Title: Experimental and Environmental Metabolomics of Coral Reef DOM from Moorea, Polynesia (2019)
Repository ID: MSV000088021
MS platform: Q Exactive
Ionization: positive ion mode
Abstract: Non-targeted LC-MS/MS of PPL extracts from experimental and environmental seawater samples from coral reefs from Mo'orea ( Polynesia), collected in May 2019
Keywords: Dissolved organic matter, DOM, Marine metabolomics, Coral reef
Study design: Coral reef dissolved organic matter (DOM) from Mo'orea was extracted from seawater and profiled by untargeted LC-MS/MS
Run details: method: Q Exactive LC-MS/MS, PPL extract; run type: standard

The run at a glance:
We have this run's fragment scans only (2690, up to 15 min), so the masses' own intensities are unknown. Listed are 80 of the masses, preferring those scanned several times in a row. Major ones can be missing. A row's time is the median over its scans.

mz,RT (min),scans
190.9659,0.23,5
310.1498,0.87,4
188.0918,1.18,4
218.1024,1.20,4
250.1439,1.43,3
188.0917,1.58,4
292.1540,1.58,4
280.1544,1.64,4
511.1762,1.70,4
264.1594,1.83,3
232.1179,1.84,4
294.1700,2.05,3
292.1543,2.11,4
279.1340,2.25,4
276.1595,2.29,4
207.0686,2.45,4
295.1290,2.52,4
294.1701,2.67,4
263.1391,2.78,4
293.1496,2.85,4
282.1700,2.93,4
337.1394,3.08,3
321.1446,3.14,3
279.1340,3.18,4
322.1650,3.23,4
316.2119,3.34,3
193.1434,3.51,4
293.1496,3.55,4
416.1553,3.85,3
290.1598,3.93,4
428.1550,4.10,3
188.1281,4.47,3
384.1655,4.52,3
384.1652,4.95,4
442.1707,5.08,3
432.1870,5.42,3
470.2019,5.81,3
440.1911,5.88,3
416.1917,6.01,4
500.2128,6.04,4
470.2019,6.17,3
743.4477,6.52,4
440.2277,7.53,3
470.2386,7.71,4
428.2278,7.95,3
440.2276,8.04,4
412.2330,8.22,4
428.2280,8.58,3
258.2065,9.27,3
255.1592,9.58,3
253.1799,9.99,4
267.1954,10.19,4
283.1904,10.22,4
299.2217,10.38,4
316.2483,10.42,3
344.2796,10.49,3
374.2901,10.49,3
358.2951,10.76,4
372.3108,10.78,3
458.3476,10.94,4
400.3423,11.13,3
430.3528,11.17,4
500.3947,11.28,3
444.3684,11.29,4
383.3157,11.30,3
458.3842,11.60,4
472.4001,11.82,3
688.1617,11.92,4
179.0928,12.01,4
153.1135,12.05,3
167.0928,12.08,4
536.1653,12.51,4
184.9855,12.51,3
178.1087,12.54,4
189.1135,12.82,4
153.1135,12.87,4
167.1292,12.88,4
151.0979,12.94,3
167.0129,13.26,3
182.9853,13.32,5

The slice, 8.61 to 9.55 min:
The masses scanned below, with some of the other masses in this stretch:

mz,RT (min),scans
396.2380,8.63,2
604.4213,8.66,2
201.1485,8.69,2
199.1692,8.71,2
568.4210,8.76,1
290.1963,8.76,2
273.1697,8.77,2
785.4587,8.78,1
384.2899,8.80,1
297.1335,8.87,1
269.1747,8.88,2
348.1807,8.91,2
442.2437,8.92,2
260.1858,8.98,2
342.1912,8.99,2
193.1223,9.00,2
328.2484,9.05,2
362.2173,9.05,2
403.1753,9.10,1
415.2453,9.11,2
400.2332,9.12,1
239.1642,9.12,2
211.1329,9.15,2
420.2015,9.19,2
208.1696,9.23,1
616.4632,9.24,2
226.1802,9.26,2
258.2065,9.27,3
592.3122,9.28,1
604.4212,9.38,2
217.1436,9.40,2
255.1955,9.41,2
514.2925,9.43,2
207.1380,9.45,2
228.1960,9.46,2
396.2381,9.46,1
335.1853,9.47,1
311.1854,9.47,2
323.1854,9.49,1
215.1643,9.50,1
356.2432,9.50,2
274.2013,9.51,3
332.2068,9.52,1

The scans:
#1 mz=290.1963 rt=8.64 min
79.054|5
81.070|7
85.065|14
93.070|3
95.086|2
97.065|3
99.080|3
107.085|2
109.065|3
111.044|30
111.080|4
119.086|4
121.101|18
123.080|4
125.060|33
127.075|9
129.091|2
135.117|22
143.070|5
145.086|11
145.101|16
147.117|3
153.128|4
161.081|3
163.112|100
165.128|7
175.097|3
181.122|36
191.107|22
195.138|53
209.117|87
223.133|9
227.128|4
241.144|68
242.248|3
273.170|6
Composition C14H28NO5+; not identified further. Estimated probability 1.00.
Peak formulas, by exact mass:
m/z 79.054 C6H7+
m/z 81.070 C6H9+
m/z 85.065 C5H9O+
m/z 111.044 C6H7O2+
m/z 121.101 C9H13+
m/z 125.060 C7H9O2+
m/z 127.075 C7H11O2+
m/z 135.117 C10H15+
m/z 143.070 C7H11O3+
m/z 145.086 C7H13O3+
m/z 145.101 C11H13+
m/z 163.112 C11H15O+
m/z 165.128 C11H17O+
m/z 181.122 C11H17O2+
m/z 191.107 C12H15O2+
m/z 195.138 C12H19O2+
m/z 209.117 C12H17O3+
m/z 223.133 C13H19O3+
m/z 227.128 C12H19O4+
m/z 241.144 C13H21O4+
m/z 273.170 C14H25O5+ (loss of NH3)

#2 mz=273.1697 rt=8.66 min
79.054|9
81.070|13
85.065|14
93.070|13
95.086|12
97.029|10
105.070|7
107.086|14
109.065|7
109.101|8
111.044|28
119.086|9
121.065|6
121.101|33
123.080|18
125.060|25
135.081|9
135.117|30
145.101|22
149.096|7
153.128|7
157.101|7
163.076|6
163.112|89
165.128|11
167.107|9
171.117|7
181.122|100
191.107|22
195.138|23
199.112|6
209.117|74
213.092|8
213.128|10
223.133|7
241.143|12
Ion C14H25O5+, likely [M+H]+ of C14H24O5; structure open. Estimated probability 0.97.
Peak formulas, by exact mass:
m/z 79.054 C6H7+
m/z 81.070 C6H9+
m/z 85.065 C5H9O+
m/z 93.070 C7H9+
m/z 95.086 C7H11+
m/z 97.029 C5H5O2+
m/z 105.070 C8H9+
m/z 107.086 C8H11+
m/z 109.065 C7H9O+
m/z 109.101 C8H13+
m/z 111.044 C6H7O2+
m/z 119.086 C9H11+
m/z 121.065 C8H9O+
m/z 121.101 C9H13+
m/z 123.080 C8H11O+
m/z 125.060 C7H9O2+
m/z 135.081 C9H11O+
m/z 135.117 C10H15+
m/z 145.101 C11H13+
m/z 149.096 C10H13O+
m/z 153.128 C10H17O+
m/z 157.101 C12H13+
m/z 163.112 C11H15O+
m/z 165.128 C11H17O+
m/z 167.107 C10H15O2+
m/z 171.117 C13H15+
m/z 181.122 C11H17O2+ (loss of C3H8O3)
m/z 191.107 C12H15O2+
m/z 195.138 C12H19O2+ (loss of C2H6O3)
m/z 209.117 C12H17O3+
m/z 223.133 C13H19O3+
m/z 241.143 C13H21O4+ (loss of CH4O)

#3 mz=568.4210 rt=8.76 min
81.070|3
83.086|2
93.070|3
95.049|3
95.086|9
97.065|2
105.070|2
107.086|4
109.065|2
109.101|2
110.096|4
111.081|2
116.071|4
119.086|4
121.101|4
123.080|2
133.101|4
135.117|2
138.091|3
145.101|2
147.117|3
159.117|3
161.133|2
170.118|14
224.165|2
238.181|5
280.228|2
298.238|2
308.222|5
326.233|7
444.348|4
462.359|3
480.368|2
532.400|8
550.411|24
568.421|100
Composition C32H58NO7+; not identified further. Estimated probability 0.99.
Peak formulas, by exact mass:
m/z 81.070 C6H9+
m/z 83.086 C6H11+
m/z 93.070 C7H9+
m/z 95.049 C6H7O+
m/z 95.086 C7H11+
m/z 97.065 C6H9O+
m/z 105.070 C8H9+
m/z 107.086 C8H11+
m/z 109.065 C7H9O+
m/z 109.101 C8H13+
m/z 110.096 C7H12N+
m/z 111.081 C7H11O+
m/z 116.071 C5H10NO2+
m/z 119.086 C9H11+
m/z 121.101 C9H13+
m/z 123.080 C8H11O+
m/z 133.101 C10H13+
m/z 135.117 C10H15+
m/z 138.091 C8H12NO+
m/z 145.101 C11H13+
m/z 147.117 C11H15+
m/z 159.117 C12H15+
m/z 161.133 C12H17+
m/z 170.118 C9H16NO2+
m/z 224.165 C13H22NO2+
m/z 238.181 C14H24NO2+
m/z 280.228 C17H30NO2+
m/z 298.238 C17H32NO3+
m/z 308.222 C18H30NO3+
m/z 326.233 C18H32NO4+
m/z 462.359 C28H48NO4+
m/z 480.368 C28H50NO5+ (loss of C4H8O2)
m/z 532.400 C32H54NO5+ (loss of 2 H2O)
m/z 550.411 C32H56NO6+ (loss of H2O)
m/z 568.421 C32H58NO7+ (precursor)

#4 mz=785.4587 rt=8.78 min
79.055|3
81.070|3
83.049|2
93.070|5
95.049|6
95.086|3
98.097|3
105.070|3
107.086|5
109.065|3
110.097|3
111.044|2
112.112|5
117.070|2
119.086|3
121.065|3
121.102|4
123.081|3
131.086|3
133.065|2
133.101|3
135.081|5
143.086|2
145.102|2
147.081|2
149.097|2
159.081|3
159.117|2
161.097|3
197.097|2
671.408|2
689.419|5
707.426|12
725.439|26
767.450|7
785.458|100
Losses from the precursor: H2O to 767.450, C2H4O2 to 725.439. Low-mass fragments fit 149.097 C10H13O+, 145.102 C11H13+, 143.086 C11H11+, 135.081 C9H11O+, 133.101 C10H13+, 131.086 C10H11+, 121.102 C9H13+, 121.065 C8H9O+, 119.086 C9H11+, 117.070 C9H9+, 112.112 C7H14N+, 111.044 C6H7O2+, 110.097 C7H12N+, 107.086 C8H11+, 105.070 C8H9+, 98.097 C6H12N+, 95.086 C7H11+, 95.049 C6H7O+, 93.070 C7H9+, 83.049 C5H7O+, 81.070 C6H9+.

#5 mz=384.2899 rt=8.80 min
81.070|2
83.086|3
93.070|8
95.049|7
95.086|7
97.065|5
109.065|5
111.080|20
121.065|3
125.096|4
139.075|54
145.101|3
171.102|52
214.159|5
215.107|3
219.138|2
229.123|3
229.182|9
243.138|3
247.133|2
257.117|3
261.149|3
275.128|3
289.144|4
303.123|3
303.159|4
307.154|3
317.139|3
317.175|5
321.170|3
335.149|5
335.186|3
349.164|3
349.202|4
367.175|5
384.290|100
Tentative composition C25H38NO2+. Estimated probability 0.80.
Peak formulas, by exact mass:
m/z 81.070 C6H9+
m/z 83.086 C6H11+
m/z 93.070 C7H9+
m/z 95.049 C6H7O+
m/z 95.086 C7H11+
m/z 97.065 C6H9O+
m/z 109.065 C7H9O+
m/z 111.080 C7H11O+
m/z 121.065 C8H9O+
m/z 125.096 C8H13O+
m/z 139.075 C8H11O2+
m/z 145.101 C11H13+
m/z 214.159 C15H20N+
m/z 215.107 C14H15O2+
m/z 219.138 C14H19O2+
m/z 229.123 C15H17O2+
m/z 229.182 C16H23N+•
m/z 243.138 C16H19O2+
m/z 384.290 C25H38NO2+ (precursor)

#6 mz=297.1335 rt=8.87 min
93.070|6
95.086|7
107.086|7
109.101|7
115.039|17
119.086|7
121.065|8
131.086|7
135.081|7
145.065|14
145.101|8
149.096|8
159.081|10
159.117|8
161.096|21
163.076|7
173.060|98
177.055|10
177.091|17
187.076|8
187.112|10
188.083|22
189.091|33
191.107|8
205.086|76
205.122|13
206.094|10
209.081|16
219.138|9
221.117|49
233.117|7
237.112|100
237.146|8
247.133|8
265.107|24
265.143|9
Ion C15H21O6+, likely [M+H]+ of C15H20O6; structure open. Estimated probability 0.90.
Peak formulas, by exact mass:
m/z 93.070 C7H9+
m/z 95.086 C7H11+
m/z 107.086 C8H11+
m/z 109.101 C8H13+
m/z 115.039 C5H7O3+
m/z 119.086 C9H11+
m/z 121.065 C8H9O+
m/z 131.086 C10H11+
m/z 135.081 C9H11O+
m/z 145.065 C10H9O+
m/z 145.101 C11H13+
m/z 149.096 C10H13O+
m/z 159.081 C11H11O+
m/z 159.117 C12H15+
m/z 161.096 C11H13O+
m/z 163.076 C10H11O2+
m/z 177.055 C10H9O3+
m/z 177.091 C11H13O2+
m/z 187.076 C12H11O2+
m/z 187.112 C13H15O+
m/z 188.083 C12H12O2+•
m/z 189.091 C12H13O2+
m/z 191.107 C12H15O2+
m/z 205.086 C12H13O3+ (loss of C3H8O3)
m/z 205.122 C13H17O2+ (loss of C2H4O4)
m/z 206.094 C12H14O3+•
m/z 209.081 C11H13O4+ (loss of C4H8O2)
m/z 219.138 C14H19O2+ (loss of CH2O4)
m/z 221.117 C13H17O3+ (loss of C2H4O3)
m/z 233.117 C14H17O3+ (loss of CH2O2 + H2O)
m/z 237.112 C13H17O4+ (loss of C2H4O2)
m/z 265.107 C14H17O5+ (loss of CH4O)

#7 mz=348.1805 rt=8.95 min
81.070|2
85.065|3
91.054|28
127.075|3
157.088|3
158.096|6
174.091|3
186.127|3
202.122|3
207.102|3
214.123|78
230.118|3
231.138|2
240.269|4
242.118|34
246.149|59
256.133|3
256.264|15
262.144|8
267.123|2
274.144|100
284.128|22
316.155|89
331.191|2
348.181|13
Composition C19H26NO5+; not identified further. Estimated probability 1.00.
Peak formulas, by exact mass:
m/z 91.054 C7H7+
m/z 158.096 C11H12N+
m/z 214.123 C14H16NO+
m/z 242.118 C15H16NO2+
m/z 246.149 C15H20NO2+
m/z 262.144 C15H20NO3+ (loss of C4H6O2)
m/z 274.144 C16H20NO3+ (loss of C3H6O2)
m/z 284.128 C17H18NO3+
m/z 316.155 C18H22NO4+ (loss of CH4O)
m/z 348.181 C19H26NO5+ (precursor)

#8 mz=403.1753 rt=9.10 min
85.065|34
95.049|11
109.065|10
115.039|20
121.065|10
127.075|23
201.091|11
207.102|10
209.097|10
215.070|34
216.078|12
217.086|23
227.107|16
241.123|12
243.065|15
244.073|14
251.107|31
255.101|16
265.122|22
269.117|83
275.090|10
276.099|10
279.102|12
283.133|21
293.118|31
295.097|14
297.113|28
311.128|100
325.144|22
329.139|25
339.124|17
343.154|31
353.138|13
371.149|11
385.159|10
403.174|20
Composition C22H27O7+; not identified further. Estimated probability 1.00.
Peak formulas, by exact mass:
m/z 85.065 C5H9O+
m/z 95.049 C6H7O+
m/z 109.065 C7H9O+
m/z 115.039 C5H7O3+
m/z 121.065 C8H9O+
m/z 127.075 C7H11O2+
m/z 201.091 C13H13O2+
m/z 207.102 C12H15O3+
m/z 209.097 C15H13O+
m/z 215.070 C13H11O3+
m/z 216.078 C13H12O3+•
m/z 217.086 C13H13O3+
m/z 227.107 C15H15O2+
m/z 241.123 C16H17O2+
m/z 243.065 C14H11O4+
m/z 244.073 C14H12O4+•
m/z 251.107 C17H15O2+
m/z 255.101 C16H15O3+
m/z 265.122 C18H17O2+
m/z 269.117 C17H17O3+
m/z 276.099 C15H16O5+•
m/z 283.133 C18H19O3+
m/z 293.118 C19H17O3+
m/z 297.113 C18H17O4+
m/z 311.128 C19H19O4+ (loss of C3H8O3)
m/z 325.144 C20H21O4+ (loss of C2H6O3)
m/z 329.139 C19H21O5+ (loss of C3H6O2)
m/z 339.124 C20H19O5+
m/z 343.154 C20H23O5+ (loss of C2H4O2)
m/z 353.138 C21H21O5+
m/z 371.149 C21H23O6+ (loss of CH4O)
m/z 403.174 C22H27O7+ (precursor)

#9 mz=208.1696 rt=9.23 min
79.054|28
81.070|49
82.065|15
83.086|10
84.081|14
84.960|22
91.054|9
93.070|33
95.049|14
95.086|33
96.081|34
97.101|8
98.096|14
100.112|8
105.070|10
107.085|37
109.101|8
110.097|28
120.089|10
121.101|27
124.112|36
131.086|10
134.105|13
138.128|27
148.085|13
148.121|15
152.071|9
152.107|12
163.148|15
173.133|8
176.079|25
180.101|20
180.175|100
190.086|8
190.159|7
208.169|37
Tentative composition C13H22NO+. Estimated probability 0.58.
Peak formulas, by exact mass:
m/z 79.054 C6H7+
m/z 81.070 C6H9+
m/z 82.065 C5H8N+
m/z 83.086 C6H11+
m/z 84.081 C5H10N+
m/z 91.054 C7H7+
m/z 93.070 C7H9+
m/z 95.049 C6H7O+
m/z 95.086 C7H11+
m/z 96.081 C6H10N+
m/z 97.101 C7H13+
m/z 98.096 C6H12N+
m/z 100.112 C6H14N+
m/z 105.070 C8H9+
m/z 107.085 C8H11+
m/z 109.101 C8H13+ (loss of C5H9NO)
m/z 110.097 C7H12N+ (loss of C6H10O)
m/z 121.101 C9H13+ (loss of C4H9NO)
m/z 124.112 C8H14N+ (loss of C5H8O)
m/z 131.086 C10H11+
m/z 138.128 C9H16N+ (loss of C4H6O)
m/z 152.107 C9H14NO+ (loss of C4H8)
m/z 163.148 C12H19+ (loss of CH3NO)
m/z 173.133 C13H17+ (loss of H2O + NH3)
m/z 180.175 C12H22N+ (loss of CO)
m/z 190.159 C13H20N+ (loss of H2O)
m/z 208.169 C13H22NO+ (precursor)

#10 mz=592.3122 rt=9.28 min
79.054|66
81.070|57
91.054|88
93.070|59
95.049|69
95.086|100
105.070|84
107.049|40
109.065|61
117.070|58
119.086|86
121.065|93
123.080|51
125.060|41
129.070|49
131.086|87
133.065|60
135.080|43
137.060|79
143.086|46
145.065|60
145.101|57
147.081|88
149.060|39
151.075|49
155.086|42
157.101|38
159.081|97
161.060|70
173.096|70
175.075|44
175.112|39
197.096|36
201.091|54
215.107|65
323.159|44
Ion C31H46NO10+, likely [M+NH4]+ of C31H42O10; structure open. Estimated probability 0.90.
Peak formulas, by exact mass:
m/z 79.054 C6H7+
m/z 81.070 C6H9+
m/z 91.054 C7H7+
m/z 93.070 C7H9+
m/z 95.049 C6H7O+
m/z 95.086 C7H11+
m/z 105.070 C8H9+
m/z 107.049 C7H7O+
m/z 109.065 C7H9O+
m/z 117.070 C9H9+
m/z 119.086 C9H11+
m/z 121.065 C8H9O+
m/z 123.080 C8H11O+
m/z 125.060 C7H9O2+
m/z 129.070 C10H9+
m/z 131.086 C10H11+
m/z 133.065 C9H9O+
m/z 135.080 C9H11O+
m/z 137.060 C8H9O2+
m/z 143.086 C11H11+
m/z 145.065 C10H9O+
m/z 145.101 C11H13+
m/z 147.081 C10H11O+
m/z 149.060 C9H9O2+
m/z 151.075 C9H11O2+
m/z 155.086 C12H11+
m/z 157.101 C12H13+
m/z 159.081 C11H11O+
m/z 161.060 C10H9O2+
m/z 173.096 C12H13O+
m/z 175.075 C11H11O2+
m/z 175.112 C12H15O+
m/z 197.096 C14H13O+
m/z 201.091 C13H13O2+
m/z 215.107 C14H15O2+

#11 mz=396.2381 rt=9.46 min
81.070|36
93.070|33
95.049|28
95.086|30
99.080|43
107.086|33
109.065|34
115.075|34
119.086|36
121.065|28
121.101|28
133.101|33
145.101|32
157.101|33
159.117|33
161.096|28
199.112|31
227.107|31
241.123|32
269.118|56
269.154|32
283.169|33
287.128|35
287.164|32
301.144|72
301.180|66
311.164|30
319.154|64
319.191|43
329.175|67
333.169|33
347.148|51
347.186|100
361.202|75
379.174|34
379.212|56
Ion C21H34NO6+, likely [M+NH4]+ of C21H30O6; structure open. Estimated probability 0.95.
Peak formulas, by exact mass:
m/z 81.070 C6H9+
m/z 93.070 C7H9+
m/z 95.049 C6H7O+
m/z 95.086 C7H11+
m/z 99.080 C6H11O+
m/z 107.086 C8H11+
m/z 109.065 C7H9O+
m/z 115.075 C6H11O2+
m/z 119.086 C9H11+
m/z 121.065 C8H9O+
m/z 121.101 C9H13+
m/z 133.101 C10H13+
m/z 145.101 C11H13+
m/z 157.101 C12H13+
m/z 159.117 C12H15+
m/z 161.096 C11H13O+
m/z 199.112 C14H15O+
m/z 269.154 C18H21O2+
m/z 283.169 C19H23O2+
m/z 287.164 C18H23O3+
m/z 301.144 C18H21O4+
m/z 301.180 C19H25O3+
m/z 311.164 C20H23O3+
m/z 319.154 C18H23O5+
m/z 319.191 C19H27O4+ (loss of C2H7NO2)
m/z 329.175 C20H25O4+
m/z 333.169 C19H25O5+
m/z 347.186 C20H27O5+
m/z 361.202 C21H29O5+ (loss of H2O + NH3)
m/z 379.212 C21H31O6+ (loss of NH3)

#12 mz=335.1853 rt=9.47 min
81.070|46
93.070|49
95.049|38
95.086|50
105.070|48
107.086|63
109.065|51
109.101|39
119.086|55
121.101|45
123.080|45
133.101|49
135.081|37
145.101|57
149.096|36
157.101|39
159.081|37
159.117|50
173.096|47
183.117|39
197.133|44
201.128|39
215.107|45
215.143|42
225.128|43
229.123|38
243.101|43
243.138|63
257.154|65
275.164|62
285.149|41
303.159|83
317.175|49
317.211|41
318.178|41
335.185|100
Composition C19H27O5+; not identified further. Estimated probability 1.00.
Peak formulas, by exact mass:
m/z 81.070 C6H9+
m/z 93.070 C7H9+
m/z 95.049 C6H7O+
m/z 95.086 C7H11+
m/z 105.070 C8H9+
m/z 107.086 C8H11+
m/z 109.065 C7H9O+
m/z 109.101 C8H13+
m/z 119.086 C9H11+
m/z 121.101 C9H13+
m/z 123.080 C8H11O+
m/z 133.101 C10H13+
m/z 135.081 C9H11O+
m/z 145.101 C11H13+
m/z 149.096 C10H13O+
m/z 157.101 C12H13+
m/z 159.081 C11H11O+
m/z 159.117 C12H15+
m/z 173.096 C12H13O+
m/z 183.117 C14H15+
m/z 197.133 C15H17+
m/z 201.128 C14H17O+
m/z 215.107 C14H15O2+
m/z 215.143 C15H19O+
m/z 225.128 C16H17O+
m/z 229.123 C15H17O2+
m/z 243.138 C16H19O2+ (loss of C3H8O3)
m/z 257.154 C17H21O2+ (loss of C2H6O3)
m/z 275.164 C17H23O3+ (loss of C2H4O2)
m/z 285.149 C18H21O3+
m/z 303.159 C18H23O4+ (loss of CH4O)
m/z 317.175 C19H25O4+ (loss of H2O)
m/z 335.185 C19H27O5+ (precursor)

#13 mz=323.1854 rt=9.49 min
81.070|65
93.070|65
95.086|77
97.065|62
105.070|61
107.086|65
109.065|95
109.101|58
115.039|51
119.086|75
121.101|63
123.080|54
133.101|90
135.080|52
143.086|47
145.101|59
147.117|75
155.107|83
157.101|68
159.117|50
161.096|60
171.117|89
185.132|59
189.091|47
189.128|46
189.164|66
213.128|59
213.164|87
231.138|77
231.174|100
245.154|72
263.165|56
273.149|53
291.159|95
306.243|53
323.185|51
Composition C18H27O5+; not identified further. Estimated probability 0.98.
Peak formulas, by exact mass:
m/z 81.070 C6H9+
m/z 93.070 C7H9+
m/z 95.086 C7H11+
m/z 97.065 C6H9O+
m/z 105.070 C8H9+
m/z 107.086 C8H11+
m/z 109.065 C7H9O+
m/z 109.101 C8H13+
m/z 115.039 C5H7O3+
m/z 119.086 C9H11+
m/z 121.101 C9H13+
m/z 123.080 C8H11O+
m/z 133.101 C10H13+
m/z 135.080 C9H11O+
m/z 143.086 C11H11+
m/z 145.101 C11H13+
m/z 147.117 C11H15+
m/z 155.107 C9H15O2+
m/z 157.101 C12H13+
m/z 159.117 C12H15+
m/z 161.096 C11H13O+
m/z 171.117 C13H15+
m/z 185.132 C14H17+
m/z 189.091 C12H13O2+
m/z 189.128 C13H17O+
m/z 189.164 C14H21+
m/z 213.128 C15H17O+
m/z 213.164 C16H21+
m/z 231.138 C15H19O2+ (loss of C3H8O3)
m/z 231.174 C16H23O+ (loss of C2H4O4)
m/z 245.154 C16H21O2+ (loss of C2H6O3)
m/z 263.165 C16H23O3+ (loss of C2H4O2)
m/z 273.149 C17H21O3+
m/z 291.159 C17H23O4+ (loss of CH4O)
m/z 323.185 C18H27O5+ (precursor)

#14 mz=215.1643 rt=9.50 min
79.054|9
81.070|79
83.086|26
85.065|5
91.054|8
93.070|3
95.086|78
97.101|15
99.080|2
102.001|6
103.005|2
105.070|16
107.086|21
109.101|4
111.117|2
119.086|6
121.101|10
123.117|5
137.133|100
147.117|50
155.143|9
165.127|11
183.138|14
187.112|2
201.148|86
Ion C12H23O3+, likely [M+H]+ of C12H22O3; structure open. Estimated probability 1.00.
Peak formulas, by exact mass:
m/z 79.054 C6H7+
m/z 81.070 C6H9+
m/z 83.086 C6H11+
m/z 85.065 C5H9O+
m/z 91.054 C7H7+
m/z 95.086 C7H11+
m/z 97.101 C7H13+
m/z 105.070 C8H9+
m/z 107.086 C8H11+
m/z 119.086 C9H11+
m/z 121.101 C9H13+
m/z 123.117 C9H15+ (loss of C3H8O3)
m/z 137.133 C10H17+ (loss of C2H6O3)
m/z 147.117 C11H15+
m/z 155.143 C10H19O+ (loss of C2H4O2)
m/z 165.127 C11H17O+
m/z 183.138 C11H19O2+ (loss of CH4O)
m/z 201.148 C11H21O3+ (loss of CH2)

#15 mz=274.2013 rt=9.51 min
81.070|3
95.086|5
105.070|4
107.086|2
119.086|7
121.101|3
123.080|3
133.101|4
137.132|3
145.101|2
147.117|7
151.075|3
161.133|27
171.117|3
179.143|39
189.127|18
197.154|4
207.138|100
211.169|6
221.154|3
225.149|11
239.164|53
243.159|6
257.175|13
Composition C14H28NO4+; not identified further. Estimated probability 1.00.
Peak formulas, by exact mass:
m/z 95.086 C7H11+
m/z 105.070 C8H9+
m/z 119.086 C9H11+
m/z 147.117 C11H15+
m/z 161.133 C12H17+
m/z 179.143 C12H19O+
m/z 189.127 C13H17O+
m/z 207.138 C13H19O2+
m/z 211.169 C13H23O2+ (loss of CH5NO2)
m/z 225.149 C13H21O3+
m/z 239.164 C14H23O3+ (loss of H2O + NH3)
m/z 243.159 C13H23O4+ (loss of CH5N)
m/z 257.175 C14H25O4+ (loss of NH3)

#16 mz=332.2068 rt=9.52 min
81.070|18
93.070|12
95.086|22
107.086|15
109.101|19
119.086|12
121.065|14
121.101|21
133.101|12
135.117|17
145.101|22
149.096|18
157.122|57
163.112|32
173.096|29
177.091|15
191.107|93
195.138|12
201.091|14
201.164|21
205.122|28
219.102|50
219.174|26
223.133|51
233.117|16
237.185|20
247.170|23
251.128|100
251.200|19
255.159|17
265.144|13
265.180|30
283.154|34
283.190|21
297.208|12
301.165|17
Ion C16H30NO6+, likely [M+NH4]+ of C16H26O6; structure open. Estimated probability 0.98.
Peak formulas, by exact mass:
m/z 81.070 C6H9+
m/z 93.070 C7H9+
m/z 95.086 C7H11+
m/z 107.086 C8H11+
m/z 109.101 C8H13+
m/z 119.086 C9H11+
m/z 121.065 C8H9O+
m/z 121.101 C9H13+
m/z 133.101 C10H13+
m/z 135.117 C10H15+
m/z 145.101 C11H13+
m/z 149.096 C10H13O+
m/z 157.122 C9H17O2+
m/z 163.112 C11H15O+
m/z 173.096 C12H13O+
m/z 177.091 C11H13O2+
m/z 195.138 C12H19O2+
m/z 201.091 C13H13O2+
m/z 201.164 C15H21+
m/z 205.122 C13H17O2+
m/z 219.102 C13H15O3+
m/z 219.174 C15H23O+
m/z 223.133 C13H19O3+
m/z 233.117 C14H17O3+
m/z 237.185 C15H25O2+ (loss of CH5NO4)
m/z 251.128 C14H19O4+
m/z 255.159 C14H23O4+ (loss of C2H7NO2)
m/z 265.144 C15H21O4+
m/z 283.154 C15H23O5+
m/z 301.165 C15H25O6+ (loss of CH5N)

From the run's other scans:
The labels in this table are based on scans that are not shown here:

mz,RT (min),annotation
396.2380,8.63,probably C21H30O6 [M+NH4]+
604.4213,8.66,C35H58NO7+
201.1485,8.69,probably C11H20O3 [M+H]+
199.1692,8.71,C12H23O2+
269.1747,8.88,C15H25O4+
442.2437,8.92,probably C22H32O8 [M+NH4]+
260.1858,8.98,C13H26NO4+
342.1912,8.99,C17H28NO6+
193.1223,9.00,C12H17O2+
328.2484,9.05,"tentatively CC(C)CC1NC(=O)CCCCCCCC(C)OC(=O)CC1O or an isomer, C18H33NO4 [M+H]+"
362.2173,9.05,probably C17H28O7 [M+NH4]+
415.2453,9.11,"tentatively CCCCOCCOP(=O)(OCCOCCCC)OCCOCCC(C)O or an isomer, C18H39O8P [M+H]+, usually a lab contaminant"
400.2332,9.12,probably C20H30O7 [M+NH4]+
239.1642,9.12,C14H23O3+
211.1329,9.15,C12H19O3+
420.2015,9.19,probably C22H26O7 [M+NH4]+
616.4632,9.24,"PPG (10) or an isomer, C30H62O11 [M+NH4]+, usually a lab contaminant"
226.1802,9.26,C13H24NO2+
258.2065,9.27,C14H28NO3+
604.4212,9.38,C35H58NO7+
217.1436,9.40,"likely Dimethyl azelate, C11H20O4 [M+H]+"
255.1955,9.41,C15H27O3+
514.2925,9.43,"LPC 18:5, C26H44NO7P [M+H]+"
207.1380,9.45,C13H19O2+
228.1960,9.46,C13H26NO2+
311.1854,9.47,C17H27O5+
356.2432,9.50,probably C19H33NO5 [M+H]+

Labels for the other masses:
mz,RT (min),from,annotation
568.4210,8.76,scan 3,C32H58NO7+
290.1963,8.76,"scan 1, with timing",probably [M+NH4]+ of the molecule that gives 273.1697 (C14H24O5)
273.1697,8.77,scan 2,probably C14H24O5 [M+H]+
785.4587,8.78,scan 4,unassigned
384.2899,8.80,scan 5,tentatively C25H38NO2+
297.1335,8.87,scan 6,probably C15H20O6 [M+H]+
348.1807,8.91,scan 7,C19H26NO5+
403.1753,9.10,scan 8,C22H27O7+
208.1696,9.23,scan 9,tentatively C13H22NO+
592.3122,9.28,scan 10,probably C31H42O10 [M+NH4]+
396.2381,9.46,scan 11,probably C21H30O6 [M+NH4]+
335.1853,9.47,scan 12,C19H27O5+
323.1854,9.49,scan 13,C18H27O5+
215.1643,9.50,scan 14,probably C12H22O3 [M+H]+
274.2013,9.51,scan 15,C14H28NO4+
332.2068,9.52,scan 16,probably C16H26O6 [M+NH4]+

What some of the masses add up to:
- At 8.77 min, 2 masses probably come from one molecule, C14H24O5: 273.1697 [M+H]+ and 290.1963 [M+NH4]+.